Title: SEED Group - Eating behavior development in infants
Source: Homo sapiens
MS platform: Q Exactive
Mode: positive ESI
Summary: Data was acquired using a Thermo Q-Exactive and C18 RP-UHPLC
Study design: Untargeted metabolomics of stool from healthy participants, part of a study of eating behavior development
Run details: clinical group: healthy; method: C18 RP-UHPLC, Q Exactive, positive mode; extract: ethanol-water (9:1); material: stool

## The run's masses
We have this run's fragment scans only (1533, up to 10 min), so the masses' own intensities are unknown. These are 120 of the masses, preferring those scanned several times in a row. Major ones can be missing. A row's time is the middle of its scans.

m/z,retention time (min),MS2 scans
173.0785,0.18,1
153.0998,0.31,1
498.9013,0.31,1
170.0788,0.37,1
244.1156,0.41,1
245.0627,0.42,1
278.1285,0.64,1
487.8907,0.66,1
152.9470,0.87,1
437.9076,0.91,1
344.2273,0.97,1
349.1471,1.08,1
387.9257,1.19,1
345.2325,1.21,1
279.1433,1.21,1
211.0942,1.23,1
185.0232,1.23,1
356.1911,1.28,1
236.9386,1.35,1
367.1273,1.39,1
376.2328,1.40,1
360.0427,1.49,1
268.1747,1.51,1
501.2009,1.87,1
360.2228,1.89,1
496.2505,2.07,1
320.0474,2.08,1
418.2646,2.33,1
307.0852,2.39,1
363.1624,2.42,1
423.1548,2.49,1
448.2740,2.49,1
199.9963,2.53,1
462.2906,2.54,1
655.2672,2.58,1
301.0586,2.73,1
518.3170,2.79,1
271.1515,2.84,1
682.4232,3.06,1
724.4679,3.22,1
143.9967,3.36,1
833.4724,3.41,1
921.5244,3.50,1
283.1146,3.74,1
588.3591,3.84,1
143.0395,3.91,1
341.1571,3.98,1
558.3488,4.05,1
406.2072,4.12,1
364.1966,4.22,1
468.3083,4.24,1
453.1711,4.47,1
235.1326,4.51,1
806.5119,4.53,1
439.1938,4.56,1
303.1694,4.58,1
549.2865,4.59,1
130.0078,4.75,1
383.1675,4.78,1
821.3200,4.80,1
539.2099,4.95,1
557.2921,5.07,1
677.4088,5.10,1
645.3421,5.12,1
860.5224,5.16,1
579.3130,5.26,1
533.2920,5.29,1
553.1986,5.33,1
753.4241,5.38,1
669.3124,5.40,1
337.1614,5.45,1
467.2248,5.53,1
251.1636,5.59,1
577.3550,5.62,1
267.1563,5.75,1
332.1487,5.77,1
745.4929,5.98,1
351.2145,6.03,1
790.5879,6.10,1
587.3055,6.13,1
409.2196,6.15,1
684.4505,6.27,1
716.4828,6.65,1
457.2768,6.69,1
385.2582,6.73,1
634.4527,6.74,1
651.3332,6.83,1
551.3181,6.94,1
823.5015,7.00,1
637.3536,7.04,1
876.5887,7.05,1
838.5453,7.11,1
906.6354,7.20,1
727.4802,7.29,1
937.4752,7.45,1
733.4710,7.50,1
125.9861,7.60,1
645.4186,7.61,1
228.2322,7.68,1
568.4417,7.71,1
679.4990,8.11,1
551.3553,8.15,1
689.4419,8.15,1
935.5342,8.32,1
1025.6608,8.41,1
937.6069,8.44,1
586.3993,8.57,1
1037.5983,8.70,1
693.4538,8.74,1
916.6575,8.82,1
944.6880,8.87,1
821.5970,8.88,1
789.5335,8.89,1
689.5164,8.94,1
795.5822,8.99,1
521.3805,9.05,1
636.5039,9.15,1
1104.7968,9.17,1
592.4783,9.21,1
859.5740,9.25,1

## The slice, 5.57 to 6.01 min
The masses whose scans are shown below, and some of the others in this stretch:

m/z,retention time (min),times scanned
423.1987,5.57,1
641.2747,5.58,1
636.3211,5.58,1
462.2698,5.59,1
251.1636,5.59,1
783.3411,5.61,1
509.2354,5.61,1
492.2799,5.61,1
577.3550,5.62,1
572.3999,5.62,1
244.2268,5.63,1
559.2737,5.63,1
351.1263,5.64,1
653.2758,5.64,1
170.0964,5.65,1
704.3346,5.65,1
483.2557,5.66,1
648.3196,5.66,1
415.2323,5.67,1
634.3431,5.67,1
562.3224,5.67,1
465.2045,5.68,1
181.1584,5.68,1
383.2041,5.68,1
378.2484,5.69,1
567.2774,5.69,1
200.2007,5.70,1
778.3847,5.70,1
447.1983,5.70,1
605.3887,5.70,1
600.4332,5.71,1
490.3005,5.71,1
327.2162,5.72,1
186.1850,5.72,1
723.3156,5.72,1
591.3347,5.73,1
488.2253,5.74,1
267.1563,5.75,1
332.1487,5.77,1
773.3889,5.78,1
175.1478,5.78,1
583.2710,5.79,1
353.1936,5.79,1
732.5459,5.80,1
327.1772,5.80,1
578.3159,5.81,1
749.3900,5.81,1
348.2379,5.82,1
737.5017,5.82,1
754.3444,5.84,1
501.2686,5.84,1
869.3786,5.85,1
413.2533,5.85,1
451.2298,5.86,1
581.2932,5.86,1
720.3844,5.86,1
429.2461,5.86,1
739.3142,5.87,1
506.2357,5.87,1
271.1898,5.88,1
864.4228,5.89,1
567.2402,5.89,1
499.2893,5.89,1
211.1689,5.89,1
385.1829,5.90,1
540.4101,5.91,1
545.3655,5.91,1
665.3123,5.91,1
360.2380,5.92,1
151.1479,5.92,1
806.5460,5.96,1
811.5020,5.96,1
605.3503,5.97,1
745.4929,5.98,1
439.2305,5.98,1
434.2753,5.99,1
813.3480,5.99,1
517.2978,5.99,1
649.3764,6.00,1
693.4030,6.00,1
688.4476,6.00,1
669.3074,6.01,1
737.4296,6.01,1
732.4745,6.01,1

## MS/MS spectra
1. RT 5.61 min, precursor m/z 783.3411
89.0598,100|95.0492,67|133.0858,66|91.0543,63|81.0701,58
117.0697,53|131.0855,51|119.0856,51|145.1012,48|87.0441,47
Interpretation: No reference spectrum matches. Formula: undetermined. Small ions: 145.1012 C11H13+, 131.0855 C10H11+, 119.0856 C9H11+, 117.0697 C9H9+, 95.0492 C6H7O+, 91.0543 C7H7+, 89.0598 C4H9O2+, 87.0441 C4H7O2+, 81.0701 C6H9+. Often a marker: 91.0543 (benzyl or tropylium), 89.0598 (polyethylene glycol unit); isomers are possible.

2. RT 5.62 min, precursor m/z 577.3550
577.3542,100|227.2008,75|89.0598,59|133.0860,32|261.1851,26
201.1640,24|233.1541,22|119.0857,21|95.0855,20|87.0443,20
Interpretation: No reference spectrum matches. Formula: undetermined. Small ions: 119.0857 C9H11+, 95.0855 C7H11+, 89.0598 C4H9O2+, 87.0443 C4H7O2+. Often a marker: 89.0598 (polyethylene glycol unit); isomers are possible.

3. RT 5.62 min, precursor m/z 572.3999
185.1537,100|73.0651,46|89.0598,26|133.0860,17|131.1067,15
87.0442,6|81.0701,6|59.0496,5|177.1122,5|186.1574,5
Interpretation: Tentatively CCCCCCCCC(=O)OCCOCCOCCOCCOCCOCCOCCOCCOCCO (C27H54O11, [M+NH4]+). Class: Fatty Acyls.
Assigned peaks: 59.0496 = C3H7O+ | 73.0651 = C4H9O+ | 81.0701 = C6H9+ | 87.0442 = C4H7O2+ | 89.0598 = C4H9O2+ | 131.1067 = C7H15O2+ | 177.1122 = C8H17O4+ | 185.1537 = C11H21O2+
Candidates for C27H54O11 [M+NH4]+, with the chance of each: CCCCCCCCC(=O)OCCOCCOCCOCCOCCOCCOCCOCCOCCO: 63% | something else: 37%

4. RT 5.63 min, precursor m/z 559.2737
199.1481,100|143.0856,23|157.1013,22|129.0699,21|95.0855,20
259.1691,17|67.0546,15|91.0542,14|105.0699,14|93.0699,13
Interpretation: Tentative composition C27H43O12+.
Assigned peaks: 67.0546 = C5H7+ | 91.0542 = C7H7+ | 93.0699 = C7H9+ | 95.0855 = C7H11+ | 105.0699 = C8H9+ | 129.0699 = C10H9+ | 143.0856 = C11H11+ | 157.1013 = C12H13+ | 199.1481 = C15H19+ | 259.1691 = C17H23O2+

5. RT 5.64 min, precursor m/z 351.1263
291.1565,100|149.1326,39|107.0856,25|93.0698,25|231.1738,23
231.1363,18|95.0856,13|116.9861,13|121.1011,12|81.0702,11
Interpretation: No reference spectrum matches. Formula: undetermined. Small ions: 149.1326 C11H17+, 121.1011 C9H13+, 107.0856 C8H11+, 95.0856 C7H11+, 93.0698 C7H9+, 81.0702 C6H9+.

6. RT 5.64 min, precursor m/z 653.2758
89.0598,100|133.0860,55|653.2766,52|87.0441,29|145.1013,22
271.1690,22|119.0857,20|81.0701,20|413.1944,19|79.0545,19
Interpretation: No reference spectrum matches. Ranked ion formulas (unconfirmed): C27H45N2O16+ 0.63; C39H41O9+ 0.09. If C27H45N2O16+: fragment formulas: 413.1944 C24H29O6+, 271.1690 C18H23O2+, 145.1013 C11H13+, 119.0857 C9H11+, 89.0598 C4H9O2+, 87.0441 C4H7O2+, 81.0701 C6H9+, 79.0545 C6H7+.

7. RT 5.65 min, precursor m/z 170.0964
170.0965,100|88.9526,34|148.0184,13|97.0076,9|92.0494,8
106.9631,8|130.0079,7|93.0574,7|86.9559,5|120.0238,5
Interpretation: Tentative composition C12H12N+.

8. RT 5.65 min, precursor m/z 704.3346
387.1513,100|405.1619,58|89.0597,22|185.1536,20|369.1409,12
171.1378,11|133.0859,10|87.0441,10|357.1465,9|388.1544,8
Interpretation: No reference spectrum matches. Formula: undetermined. Small ions: 171.1378 C10H19O2+, 89.0597 C4H9O2+, 87.0441 C4H7O2+. Often a marker: 89.0597 (polyethylene glycol unit); isomers are possible.

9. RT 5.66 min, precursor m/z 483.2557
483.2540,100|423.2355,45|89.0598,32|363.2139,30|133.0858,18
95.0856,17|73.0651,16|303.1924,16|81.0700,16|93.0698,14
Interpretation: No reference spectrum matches. Ranked ion formulas (unconfirmed): C23H40NaO9+ 0.22. Neutral losses: C2H4O2 to 423.2355, C6H12O6 to 303.1924. Small ions: 95.0856 C7H11+, 93.0698 C7H9+, 89.0598 C4H9O2+, 81.0700 C6H9+, 73.0651 C4H9O+. Often a marker: 89.0598 (polyethylene glycol unit); isomers are possible.

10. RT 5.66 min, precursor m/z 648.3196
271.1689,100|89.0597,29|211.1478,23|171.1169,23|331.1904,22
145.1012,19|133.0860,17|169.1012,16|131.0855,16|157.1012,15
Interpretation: Tentative composition C30H50NO14+.
Assigned peaks: 89.0597 = C4H9O2+ | 131.0855 = C10H11+ | 145.1012 = C11H13+ | 157.1012 = C12H13+ | 169.1012 = C13H13+ | 171.1169 = C13H15+ | 211.1478 = C16H19+ | 271.1689 = C18H23O2+ | 331.1904 = C20H27O4+

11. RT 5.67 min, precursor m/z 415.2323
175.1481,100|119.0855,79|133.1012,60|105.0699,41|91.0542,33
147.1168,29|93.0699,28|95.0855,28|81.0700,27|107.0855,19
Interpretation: Likely formula C21H34O8 ([M+H]+, ion C21H35O8+).
Assigned peaks: 81.0700 = C6H9+ | 91.0542 = C7H7+ | 93.0699 = C7H9+ | 95.0855 = C7H11+ | 105.0699 = C8H9+ | 107.0855 = C8H11+ | 119.0855 = C9H11+ | 147.1168 = C11H15+ | 175.1481 = C13H19+
Candidates for C21H34O8 [M+H]+, with the chance of each: CC(=O)OC(C)C=CC1=C(C)CC(OC2OC(CO)C(O)C(O)C2O)CC1(C)C (in silico): 11% | something else: 89%

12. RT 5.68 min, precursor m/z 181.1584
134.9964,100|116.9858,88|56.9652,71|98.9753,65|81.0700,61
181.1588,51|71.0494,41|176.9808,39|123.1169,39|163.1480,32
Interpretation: Ion formula C12H21O+; adduct and structure open.

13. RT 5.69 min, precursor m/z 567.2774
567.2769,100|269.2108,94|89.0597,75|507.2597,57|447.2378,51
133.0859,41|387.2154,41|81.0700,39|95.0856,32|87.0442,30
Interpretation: Likely formula C27H44O11 ([M+Na]+, ion C27H44NaO11+). Another ion of the same compound would help confirm this.
Assigned peaks: 81.0700 = C6H9+ | 87.0442 = C4H7O2+ | 89.0597 = C4H9O2+ | 95.0856 = C7H11+ | 269.2108 = C16H29O3+ | 387.2154 = C21H32NaO5+ | 447.2378 = C25H35O7+ | 507.2597 = C27H39O9+ | 567.2769 = C27H44NaO11+ precursor

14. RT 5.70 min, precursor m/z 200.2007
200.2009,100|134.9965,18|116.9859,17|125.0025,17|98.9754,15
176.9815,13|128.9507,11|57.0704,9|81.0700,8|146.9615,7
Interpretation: Likely formula C12H25NO ([M+H]+, ion C12H26NO+).

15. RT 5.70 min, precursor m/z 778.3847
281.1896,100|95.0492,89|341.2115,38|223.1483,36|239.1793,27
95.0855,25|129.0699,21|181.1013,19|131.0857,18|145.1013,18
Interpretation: Tentative composition C36H60NO17+.
Assigned peaks: 95.0492 = C6H7O+ | 95.0855 = C7H11+ | 129.0699 = C10H9+ | 131.0857 = C10H11+ | 145.1013 = C11H13+ | 181.1013 = C14H13+ | 223.1483 = C17H19+ | 239.1793 = C18H23+ | 281.1896 = C20H25O+ | 341.2115 = C22H29O3+

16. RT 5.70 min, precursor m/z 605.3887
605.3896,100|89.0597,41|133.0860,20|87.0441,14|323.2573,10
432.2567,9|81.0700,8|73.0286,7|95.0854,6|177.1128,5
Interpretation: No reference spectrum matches. Formula: undetermined. Small ions: 95.0854 C7H11+, 89.0597 C4H9O2+, 87.0441 C4H7O2+, 81.0700 C6H9+, 73.0286 C3H5O2+. Often a marker: 89.0597 (polyethylene glycol unit); isomers are possible.

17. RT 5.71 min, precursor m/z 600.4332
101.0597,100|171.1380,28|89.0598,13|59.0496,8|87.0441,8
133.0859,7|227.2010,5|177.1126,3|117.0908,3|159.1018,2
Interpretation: Tentative composition C29H62NO11+.
Assigned peaks: 59.0496 = C3H7O+ | 87.0441 = C4H7O2+ | 89.0598 = C4H9O2+ | 101.0597 = C5H9O2+ | 171.1380 = C10H19O2+ | 227.2010 = C14H27O2+
Candidates for C29H58O11 [M+NH4]+, with the chance of each: CC(=O)OCC(C)OCC(C)OCC(C)OCC(C)OCC(C)OCC(C)OCC(C)OCC(C)OCC(C)O (in silico): 9% | CCC(=O)OCCOCC(C)OCC(C)OCC(C)OCC(C)OCC(C)OCC(C)OCC(C)OCC(C)O (in silico): 4% | something else: 87%

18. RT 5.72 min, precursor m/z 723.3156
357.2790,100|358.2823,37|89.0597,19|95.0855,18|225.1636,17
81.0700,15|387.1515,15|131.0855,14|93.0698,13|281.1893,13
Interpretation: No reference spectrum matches. Ranked ion formulas (unconfirmed): C35H51N2O12S+ 0.25. Small ions: 131.0855 C10H11+, 95.0855 C7H11+, 93.0698 C7H9+, 89.0597 C4H9O2+, 81.0700 C6H9+. Often a marker: 89.0597 (polyethylene glycol unit); isomers are possible.

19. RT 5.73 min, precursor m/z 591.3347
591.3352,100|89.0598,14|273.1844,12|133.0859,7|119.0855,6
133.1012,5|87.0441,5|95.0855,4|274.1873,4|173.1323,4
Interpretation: Likely formula C27H52O12 ([M+Na]+, ion C27H52NaO12+). Another ion of the same compound would help confirm this.
Assigned peaks: 87.0441 = C4H7O2+ | 89.0598 = C4H9O2+ | 95.0855 = C7H11+ | 119.0855 = C9H11+ | 173.1323 = C13H17+ | 273.1844 = C18H25O2+ | 591.3352 = C27H52NaO12+ precursor

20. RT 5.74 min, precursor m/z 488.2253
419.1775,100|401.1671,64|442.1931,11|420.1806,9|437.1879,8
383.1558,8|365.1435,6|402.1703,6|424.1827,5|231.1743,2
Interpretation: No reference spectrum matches. Ranked ion formulas (unconfirmed): C19H39NO11P+ 0.15.

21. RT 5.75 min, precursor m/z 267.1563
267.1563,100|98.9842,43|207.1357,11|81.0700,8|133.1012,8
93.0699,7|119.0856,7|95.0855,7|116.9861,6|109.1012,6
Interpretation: Tentative composition C13H24NaO4+.
Assigned peaks: 81.0700 = C6H9+ | 93.0699 = C7H9+ | 95.0855 = C7H11+ | 109.1012 = C8H13+ | 119.0856 = C9H11+ | 207.1357 = C11H20NaO2+ (loss of C2H4O2) | 267.1563 = C13H24NaO4+ precursor

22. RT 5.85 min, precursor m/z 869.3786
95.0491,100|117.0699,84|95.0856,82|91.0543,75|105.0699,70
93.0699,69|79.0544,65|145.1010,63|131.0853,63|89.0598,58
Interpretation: Tentative composition C40H62NaO19+. The call may need more than this one scan.
Assigned peaks: 79.0544 = C6H7+ | 89.0598 = C4H9O2+ | 91.0543 = C7H7+ | 93.0699 = C7H9+ | 95.0491 = C6H7O+ | 95.0856 = C7H11+ | 105.0699 = C8H9+ | 117.0699 = C9H9+ | 131.0853 = C10H11+ | 145.1010 = C11H13+

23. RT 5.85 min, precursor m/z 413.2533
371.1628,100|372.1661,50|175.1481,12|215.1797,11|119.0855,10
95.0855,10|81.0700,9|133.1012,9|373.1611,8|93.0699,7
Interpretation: Tentative composition C22H37O7+. Another ion of the same compound would help confirm this. Some main peaks are unassigned, so the spectrum may be mixed.

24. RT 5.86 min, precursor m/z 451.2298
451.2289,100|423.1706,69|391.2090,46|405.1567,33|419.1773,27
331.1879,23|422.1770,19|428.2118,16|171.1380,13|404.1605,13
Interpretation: Likely formula C22H36O8 ([M+Na]+, ion C22H36NaO8+). Some main peaks are unassigned, so the spectrum may be mixed.

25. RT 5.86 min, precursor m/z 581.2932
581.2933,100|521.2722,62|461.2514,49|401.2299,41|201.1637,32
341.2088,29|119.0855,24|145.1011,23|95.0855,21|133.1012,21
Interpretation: Tentative composition C28H46NaO11+. Another ion of the same compound would help confirm this.
Assigned peaks: 95.0855 = C7H11+ | 119.0855 = C9H11+ | 145.1011 = C11H13+ | 201.1637 = C15H21+ | 341.2088 = C20H30NaO3+ | 401.2299 = C22H34NaO5+ | 461.2514 = C24H38NaO7+ | 521.2722 = C26H42NaO9+ (loss of C2H4O2) | 581.2933 = C28H46NaO11+ precursor

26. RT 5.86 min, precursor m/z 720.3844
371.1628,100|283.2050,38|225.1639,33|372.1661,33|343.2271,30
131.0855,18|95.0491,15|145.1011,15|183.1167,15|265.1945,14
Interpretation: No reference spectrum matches. Formula: undetermined. Small ions: 145.1011 C11H13+, 131.0855 C10H11+, 95.0491 C6H7O+.

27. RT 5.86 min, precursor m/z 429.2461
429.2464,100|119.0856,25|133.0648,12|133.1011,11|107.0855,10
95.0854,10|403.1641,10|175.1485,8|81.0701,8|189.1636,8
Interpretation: Tentatively CCCCCCCCCC(=O)OCCOCCOCCOCCOCC(=O)O (C20H38O8, [M+Na]+). A better scan would help confirm this.
Assigned peaks: 81.0701 = C6H9+ | 95.0854 = C7H11+ | 107.0855 = C8H11+ | 119.0856 = C9H11+ | 133.0648 = C9H9O+ | 175.1485 = C13H19+ | 189.1636 = C14H21+ | 429.2464 = C20H38NaO8+ precursor
Candidates for C20H38O8 [M+Na]+, with the chance of each: CCCCCCCCCC(=O)OCCOCCOCCOCCOCC(=O)O: 65% | something else: 35%

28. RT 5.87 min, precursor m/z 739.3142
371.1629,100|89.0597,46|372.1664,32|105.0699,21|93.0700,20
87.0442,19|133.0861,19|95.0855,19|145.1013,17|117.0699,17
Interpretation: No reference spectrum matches. Formula: undetermined. Small ions: 145.1013 C11H13+, 117.0699 C9H9+, 105.0699 C8H9+, 95.0855 C7H11+, 93.0700 C7H9+, 89.0597 C4H9O2+, 87.0442 C4H7O2+. Often a marker: 89.0597 (polyethylene glycol unit); isomers are possible.

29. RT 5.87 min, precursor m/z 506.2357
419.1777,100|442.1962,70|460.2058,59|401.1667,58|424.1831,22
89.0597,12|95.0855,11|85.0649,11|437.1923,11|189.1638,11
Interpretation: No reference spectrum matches. Ranked ion formulas (unconfirmed): C19H41NO12P+ 0.08. Small ions: 95.0855 C7H11+, 89.0597 C4H9O2+, 85.0649 C5H9O+.

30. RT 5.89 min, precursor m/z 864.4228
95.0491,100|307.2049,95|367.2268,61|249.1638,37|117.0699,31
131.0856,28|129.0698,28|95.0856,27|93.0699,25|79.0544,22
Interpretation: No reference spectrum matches. Formula: undetermined. Small ions: 131.0856 C10H11+, 129.0698 C10H9+, 117.0699 C9H9+, 95.0856 C7H11+, 95.0491 C6H7O+, 93.0699 C7H9+, 79.0544 C6H7+.

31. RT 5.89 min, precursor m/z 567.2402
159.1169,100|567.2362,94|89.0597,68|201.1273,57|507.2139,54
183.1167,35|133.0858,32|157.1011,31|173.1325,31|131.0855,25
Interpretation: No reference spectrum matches. Formula: undetermined. Small ions: 173.1325 C13H17+, 159.1169 C12H15+, 157.1011 C12H13+, 131.0855 C10H11+, 89.0597 C4H9O2+. Often a marker: 89.0597 (polyethylene glycol unit); isomers are possible.

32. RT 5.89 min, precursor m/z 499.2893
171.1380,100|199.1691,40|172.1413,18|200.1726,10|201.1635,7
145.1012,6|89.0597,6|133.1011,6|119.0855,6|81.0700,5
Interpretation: Tentative composition C26H43O9+.
Assigned peaks: 81.0700 = C6H9+ | 89.0597 = C4H9O2+ | 119.0855 = C9H11+ | 145.1012 = C11H13+ | 171.1380 = C10H19O2+ | 199.1691 = C12H23O2+ | 201.1635 = C15H21+

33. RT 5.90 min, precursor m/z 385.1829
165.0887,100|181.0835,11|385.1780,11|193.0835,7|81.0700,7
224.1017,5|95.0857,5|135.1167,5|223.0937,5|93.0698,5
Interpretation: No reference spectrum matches. Ranked ion formulas (unconfirmed): C17H30NaO8+ 0.27. Small ions: 135.1167 C10H15+, 95.0857 C7H11+, 81.0700 C6H9+.

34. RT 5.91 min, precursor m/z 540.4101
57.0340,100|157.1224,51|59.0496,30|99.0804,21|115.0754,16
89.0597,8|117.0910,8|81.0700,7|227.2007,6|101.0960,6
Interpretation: Likely formula C27H54O9 ([M+NH4]+, ion C27H58NO9+). Class: Organooxygen compounds.
Assigned peaks: 57.0340 = C3H5O+ | 59.0496 = C3H7O+ | 81.0700 = C6H9+ | 89.0597 = C4H9O2+ | 99.0804 = C6H11O+ | 101.0960 = C6H13O+ | 115.0754 = C6H11O2+ | 117.0910 = C6H13O2+ | 157.1224 = C9H17O2+ | 227.2007 = C14H27O2+
Candidates for C27H54O9 [M+NH4]+, with the chance of each: C=CCOCC(C)OCC(C)OCC(C)OCC(C)OCC(C)OCC(C)OCC(C)OCC(C)O (in silico): 19% | C=CCOC(C)COC(C)COC(C)COC(C)COC(C)COC(C)COC(C)COC(C)CO (in silico): 3% | something else: 78%

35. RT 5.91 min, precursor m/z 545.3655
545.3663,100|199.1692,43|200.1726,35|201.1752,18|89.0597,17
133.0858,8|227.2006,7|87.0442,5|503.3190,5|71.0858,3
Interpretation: Appears at about the same time as scan 34, and the two masses fit one molecule, C27H54O9, as [M+NH4]+ there and [M+Na]+ here. That would make the ion C27H54NaO9+.
Assigned peaks: 71.0858 = C5H11+ | 87.0442 = C4H7O2+ | 89.0597 = C4H9O2+ | 199.1692 = C12H23O2+ | 227.2006 = C14H27O2+ | 503.3190 = C24H48NaO9+ (loss of C3H6) | 545.3663 = C27H54NaO9+ precursor
Candidates for C27H54O9 [M+Na]+, with the chance of each: CCCCCCCCCC(=O)OCCOCCOCCOCCOCCOCCOCCOC(C)C: 29% | CCCCCCCCCCCC(=O)OCCOCCOCCOCCOCCOCCOCCOC: 9% | heptacos-1-ene-4,6,8,10,12,14,16,18,24-nonol, C=CCC(O)CC(O)CC(O)CC(O)CC(O)CC(O)CC(O)CC(O)CCCCCC(O)CCC: 4% | something else: 58%

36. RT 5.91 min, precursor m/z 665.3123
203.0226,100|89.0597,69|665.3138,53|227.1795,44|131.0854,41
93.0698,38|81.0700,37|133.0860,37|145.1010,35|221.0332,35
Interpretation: Tentative composition C32H50NaO13+. Another ion of the same compound would help confirm this.
Assigned peaks: 81.0700 = C6H9+ | 89.0597 = C4H9O2+ | 93.0698 = C7H9+ | 131.0854 = C10H11+ | 145.1010 = C11H13+ | 227.1795 = C17H23+ | 665.3138 = C32H50NaO13+ precursor

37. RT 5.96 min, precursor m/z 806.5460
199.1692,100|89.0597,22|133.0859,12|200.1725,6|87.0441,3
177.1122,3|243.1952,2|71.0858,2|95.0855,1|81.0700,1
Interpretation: Likely CCCCCCCCCC(=O)OCCOCCOCCOCCOCCOCCOCCOCCOCCOCCOCCOCCOCCOCCO (C38H76O16, [M+NH4]+). Class: Fatty Acyls.
Assigned peaks: 89.0597 = C4H9O2+ from *CCOCCO | 199.1692 = C12H23O2+ from *CCOC(=O)CCCCCCCCC
Candidates for C38H76O16 [M+NH4]+, with the chance of each: CCCCCCCCCC(=O)OCCOCCOCCOCCOCCOCCOCCOCCOCCOCCOCCOCCOCCOCCO: 73% | something else: 27%

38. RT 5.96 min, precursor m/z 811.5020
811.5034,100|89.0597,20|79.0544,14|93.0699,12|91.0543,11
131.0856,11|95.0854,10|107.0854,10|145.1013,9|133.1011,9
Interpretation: Comes out with scan 37, and together they fit one molecule, C38H76O16, as [M+NH4]+ there and [M+Na]+ here. Tentatively CCCCCCCCCC(=O)OCCOCCOCCOCCOCCOCCOCCOCCOCCOCCOCCOCCOCCOCCO (C38H76O16, [M+Na]+). Class: Fatty Acyls. Another ion of the same compound would help confirm this.
Assigned peaks: 79.0544 = C6H7+ | 89.0597 = C4H9O2+ | 91.0543 = C7H7+ | 93.0699 = C7H9+ | 95.0854 = C7H11+ | 107.0854 = C8H11+ | 131.0856 = C10H11+ | 145.1013 = C11H13+ | 811.5034 = C38H76NaO16+ precursor

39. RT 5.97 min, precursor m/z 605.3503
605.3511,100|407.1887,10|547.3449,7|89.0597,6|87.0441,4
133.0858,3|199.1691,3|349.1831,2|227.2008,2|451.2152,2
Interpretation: Tentatively CCCCCCCCCC(=O)OCCOCCOCCOCCOCCOCCOCCOCCOCC(=O)O (C28H54O12, [M+Na]+).
Assigned peaks: 87.0441 = C4H7O2+ | 89.0597 = C4H9O2+ | 199.1691 = C12H23O2+ | 227.2008 = C14H27O2+ | 349.1831 = C14H30NaO8+ | 407.1887 = C16H32NaO10+ | 451.2152 = C18H36NaO11+ | 547.3449 = C26H52NaO10+ (loss of C2H2O2) | 605.3511 = C28H54NaO12+ precursor
Candidates for C28H54O12 [M+Na]+, with the chance of each: CCCCCCCCCC(=O)OCCOCCOCCOCCOCCOCCOCCOCCOCC(=O)O: 69% | something else: 31%

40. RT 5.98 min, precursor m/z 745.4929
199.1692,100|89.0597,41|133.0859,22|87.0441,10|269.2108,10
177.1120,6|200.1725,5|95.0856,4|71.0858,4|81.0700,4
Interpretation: Likely formula C36H72O15 ([M+H]+, ion C36H73O15+).
Assigned peaks: 87.0441 = C4H7O2+ | 89.0597 = C4H9O2+ | 95.0856 = C7H11+ | 177.1120 = C8H17O4+ | 199.1692 = C12H23O2+ | 269.2108 = C16H29O3+
Candidates for C36H72O15 [M+H]+, with the chance of each: CCCCCCCCCC(=O)OCCOCCOCCOCCOCCOCCOCCOCCOCCOCCOCCOCCOCCO: 26% | something else: 74%

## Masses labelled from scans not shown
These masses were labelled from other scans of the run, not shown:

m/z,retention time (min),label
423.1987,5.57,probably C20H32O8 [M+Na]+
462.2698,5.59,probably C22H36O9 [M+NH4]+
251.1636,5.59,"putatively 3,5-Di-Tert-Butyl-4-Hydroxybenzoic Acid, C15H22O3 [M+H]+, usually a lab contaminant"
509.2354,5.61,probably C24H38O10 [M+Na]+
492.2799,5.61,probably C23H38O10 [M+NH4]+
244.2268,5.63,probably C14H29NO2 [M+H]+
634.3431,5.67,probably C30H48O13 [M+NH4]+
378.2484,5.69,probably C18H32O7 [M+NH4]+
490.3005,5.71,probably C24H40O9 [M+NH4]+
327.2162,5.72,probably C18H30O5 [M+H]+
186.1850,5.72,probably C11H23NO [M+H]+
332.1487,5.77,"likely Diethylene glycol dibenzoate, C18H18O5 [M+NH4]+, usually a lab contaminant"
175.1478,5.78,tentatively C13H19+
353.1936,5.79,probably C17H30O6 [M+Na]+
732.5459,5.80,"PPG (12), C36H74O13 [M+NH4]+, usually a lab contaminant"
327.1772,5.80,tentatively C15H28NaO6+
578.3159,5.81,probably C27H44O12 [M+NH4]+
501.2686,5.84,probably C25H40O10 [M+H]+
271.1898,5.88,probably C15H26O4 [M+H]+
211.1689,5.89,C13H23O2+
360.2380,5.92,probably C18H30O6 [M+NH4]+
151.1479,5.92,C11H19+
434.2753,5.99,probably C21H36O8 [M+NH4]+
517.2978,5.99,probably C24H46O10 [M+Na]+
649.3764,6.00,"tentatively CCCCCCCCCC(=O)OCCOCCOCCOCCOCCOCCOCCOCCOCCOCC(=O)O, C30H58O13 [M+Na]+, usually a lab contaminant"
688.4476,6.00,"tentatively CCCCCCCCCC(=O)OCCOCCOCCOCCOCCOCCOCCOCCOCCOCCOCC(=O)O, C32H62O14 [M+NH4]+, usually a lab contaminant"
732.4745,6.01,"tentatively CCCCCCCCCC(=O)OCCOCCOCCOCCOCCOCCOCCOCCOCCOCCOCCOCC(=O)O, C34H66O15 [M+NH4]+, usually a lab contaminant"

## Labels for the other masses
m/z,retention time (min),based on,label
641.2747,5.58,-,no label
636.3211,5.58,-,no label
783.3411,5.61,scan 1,no label
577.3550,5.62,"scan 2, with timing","probably [M+Na]+ of the molecule that gives 572.3999 (tentatively CCCCCCCCC(=O)OCCOCCOCCOCCOCCOCCOCCOCCOCCO), usually a lab contaminant"
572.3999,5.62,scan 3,"tentatively CCCCCCCCC(=O)OCCOCCOCCOCCOCCOCCOCCOCCOCCO, C27H54O11 [M+NH4]+, usually a lab contaminant"
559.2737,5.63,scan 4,tentatively C27H43O12+
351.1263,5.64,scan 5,no label
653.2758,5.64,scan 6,no label
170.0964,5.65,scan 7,tentatively C12H12N+
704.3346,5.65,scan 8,no label
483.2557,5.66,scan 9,no label
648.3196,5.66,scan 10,tentatively C30H50NO14+
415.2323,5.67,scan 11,probably C21H34O8 [M+H]+
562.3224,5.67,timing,probably [M+NH4]+ of the molecule that gives 567.2774 (C27H44O11)
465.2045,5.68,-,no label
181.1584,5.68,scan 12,probably C12H21O+
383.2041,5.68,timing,probably [M+Na]+ of the molecule that gives 378.2484 (C18H32O7)
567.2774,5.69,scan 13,probably C27H44O11 [M+Na]+
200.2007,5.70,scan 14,probably C12H25NO [M+H]+
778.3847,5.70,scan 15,tentatively C36H60NO17+
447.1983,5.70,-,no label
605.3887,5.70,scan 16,no label
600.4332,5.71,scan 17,tentatively C29H62NO11+
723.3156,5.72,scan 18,no label
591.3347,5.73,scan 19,probably C27H52O12 [M+Na]+
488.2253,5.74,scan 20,no label
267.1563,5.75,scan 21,tentatively C13H24NaO4+
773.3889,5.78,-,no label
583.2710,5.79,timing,probably [M+Na]+ of the molecule that gives 578.3159 (C27H44O12)
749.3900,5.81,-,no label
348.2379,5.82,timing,probably [M+NH4]+ of the molecule that gives 353.1936 (C17H30O6)
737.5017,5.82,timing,"probably [M+Na]+ of the molecule that gives 732.5459 (PPG (12)), usually a lab contaminant"
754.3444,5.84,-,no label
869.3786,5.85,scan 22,tentatively C40H62NaO19+
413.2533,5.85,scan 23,tentatively C22H37O7+ (the spectrum may be mixed)
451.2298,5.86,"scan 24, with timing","probably C22H36O8 [M+Na]+ (the spectrum may be mixed), though it may just be [M+2Na-H]+ of the molecule that gives 429.2461 (tentatively CCCCCCCCCC(=O)OCCOCCOCCOCCOCC(=O)O), usually a lab contaminant"
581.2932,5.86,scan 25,tentatively C28H46NaO11+
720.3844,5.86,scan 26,no label
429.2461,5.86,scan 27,"tentatively CCCCCCCCCC(=O)OCCOCCOCCOCCOCC(=O)O, C20H38O8 [M+Na]+, usually a lab contaminant"
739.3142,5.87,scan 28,no label
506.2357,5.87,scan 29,no label
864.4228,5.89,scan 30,no label
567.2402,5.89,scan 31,no label
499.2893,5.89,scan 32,tentatively C26H43O9+
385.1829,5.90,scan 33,no label
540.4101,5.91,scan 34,probably C27H54O9 [M+NH4]+
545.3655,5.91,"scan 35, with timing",probably [M+Na]+ of the molecule that gives 540.4101 (C27H54O9)
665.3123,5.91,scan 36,tentatively C32H50NaO13+
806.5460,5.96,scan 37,"likely CCCCCCCCCC(=O)OCCOCCOCCOCCOCCOCCOCCOCCOCCOCCOCCOCCOCCOCCO, C38H76O16 [M+NH4]+, usually a lab contaminant"
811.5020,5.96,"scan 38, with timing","probably [M+Na]+ of the molecule that gives 806.5460 (C38H76O16), usually a lab contaminant"
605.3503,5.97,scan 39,"tentatively CCCCCCCCCC(=O)OCCOCCOCCOCCOCCOCCOCCOCCOCC(=O)O, C28H54O12 [M+Na]+, usually a lab contaminant"
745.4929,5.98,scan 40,probably C36H72O15 [M+H]+
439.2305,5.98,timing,probably [M+Na]+ of the molecule that gives 434.2753 (C21H36O8)
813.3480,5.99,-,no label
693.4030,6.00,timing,"probably [M+Na]+ of the molecule that gives 688.4476 (C32H62O14), usually a lab contaminant"
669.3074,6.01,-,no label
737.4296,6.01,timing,"probably [M+Na]+ of the molecule that gives 732.4745 (C34H66O15), usually a lab contaminant"

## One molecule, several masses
- At 5.62 min, 2 masses probably come from one molecule, tentatively CCCCCCCCC(=O)OCCOCCOCCOCCOCCOCCOCCOCCOCCO (C27H54O11), usually a lab contaminant: 572.3999 [M+NH4]+ and 577.3550 [M+Na]+.
- At 5.69 min, 2 masses probably come from one molecule, C18H32O7: 378.2484 [M+NH4]+ and 383.2041 [M+Na]+.
- At 5.69 min, 2 masses probably come from one molecule, C27H44O11: 567.2774 [M+Na]+ and 562.3224 [M+NH4]+.
- At 5.79 min, 2 masses probably come from one molecule, C17H30O6: 353.1936 [M+Na]+ and 348.2379 [M+NH4]+.
- At 5.80 min, 2 masses probably come from one molecule, PPG (12) (C36H74O13), usually a lab contaminant: 732.5459 [M+NH4]+ and 737.5017 [M+Na]+.
- At 5.81 min, 2 masses probably come from one molecule, C27H44O12: 578.3159 [M+NH4]+ and 583.2710 [M+Na]+.
- At 5.91 min, 2 masses probably come from one molecule, C27H54O9: 540.4101 [M+NH4]+ and 545.3655 [M+Na]+.
- At 5.96 min, 2 masses probably come from one molecule, likely CCCCCCCCCC(=O)OCCOCCOCCOCCOCCOCCOCCOCCOCCOCCOCCOCCOCCOCCO (C38H76O16), usually a lab contaminant: 806.5460 [M+NH4]+ and 811.5020 [M+Na]+.
- At 5.99 min, 2 masses probably come from one molecule, C21H36O8: 434.2753 [M+NH4]+ and 439.2305 [M+Na]+.
- At 6.00 min, 2 masses probably come from one molecule, tentatively CCCCCCCCCC(=O)OCCOCCOCCOCCOCCOCCOCCOCCOCCOCCOCC(=O)O (C32H62O14), usually a lab contaminant: 688.4476 [M+NH4]+ and 693.4030 [M+Na]+.
- At 6.01 min, 2 masses probably come from one molecule, tentatively CCCCCCCCCC(=O)OCCOCCOCCOCCOCCOCCOCCOCCOCCOCCOCCOCC(=O)O (C34H66O15), usually a lab contaminant: 732.4745 [M+NH4]+ and 737.4296 [M+Na]+.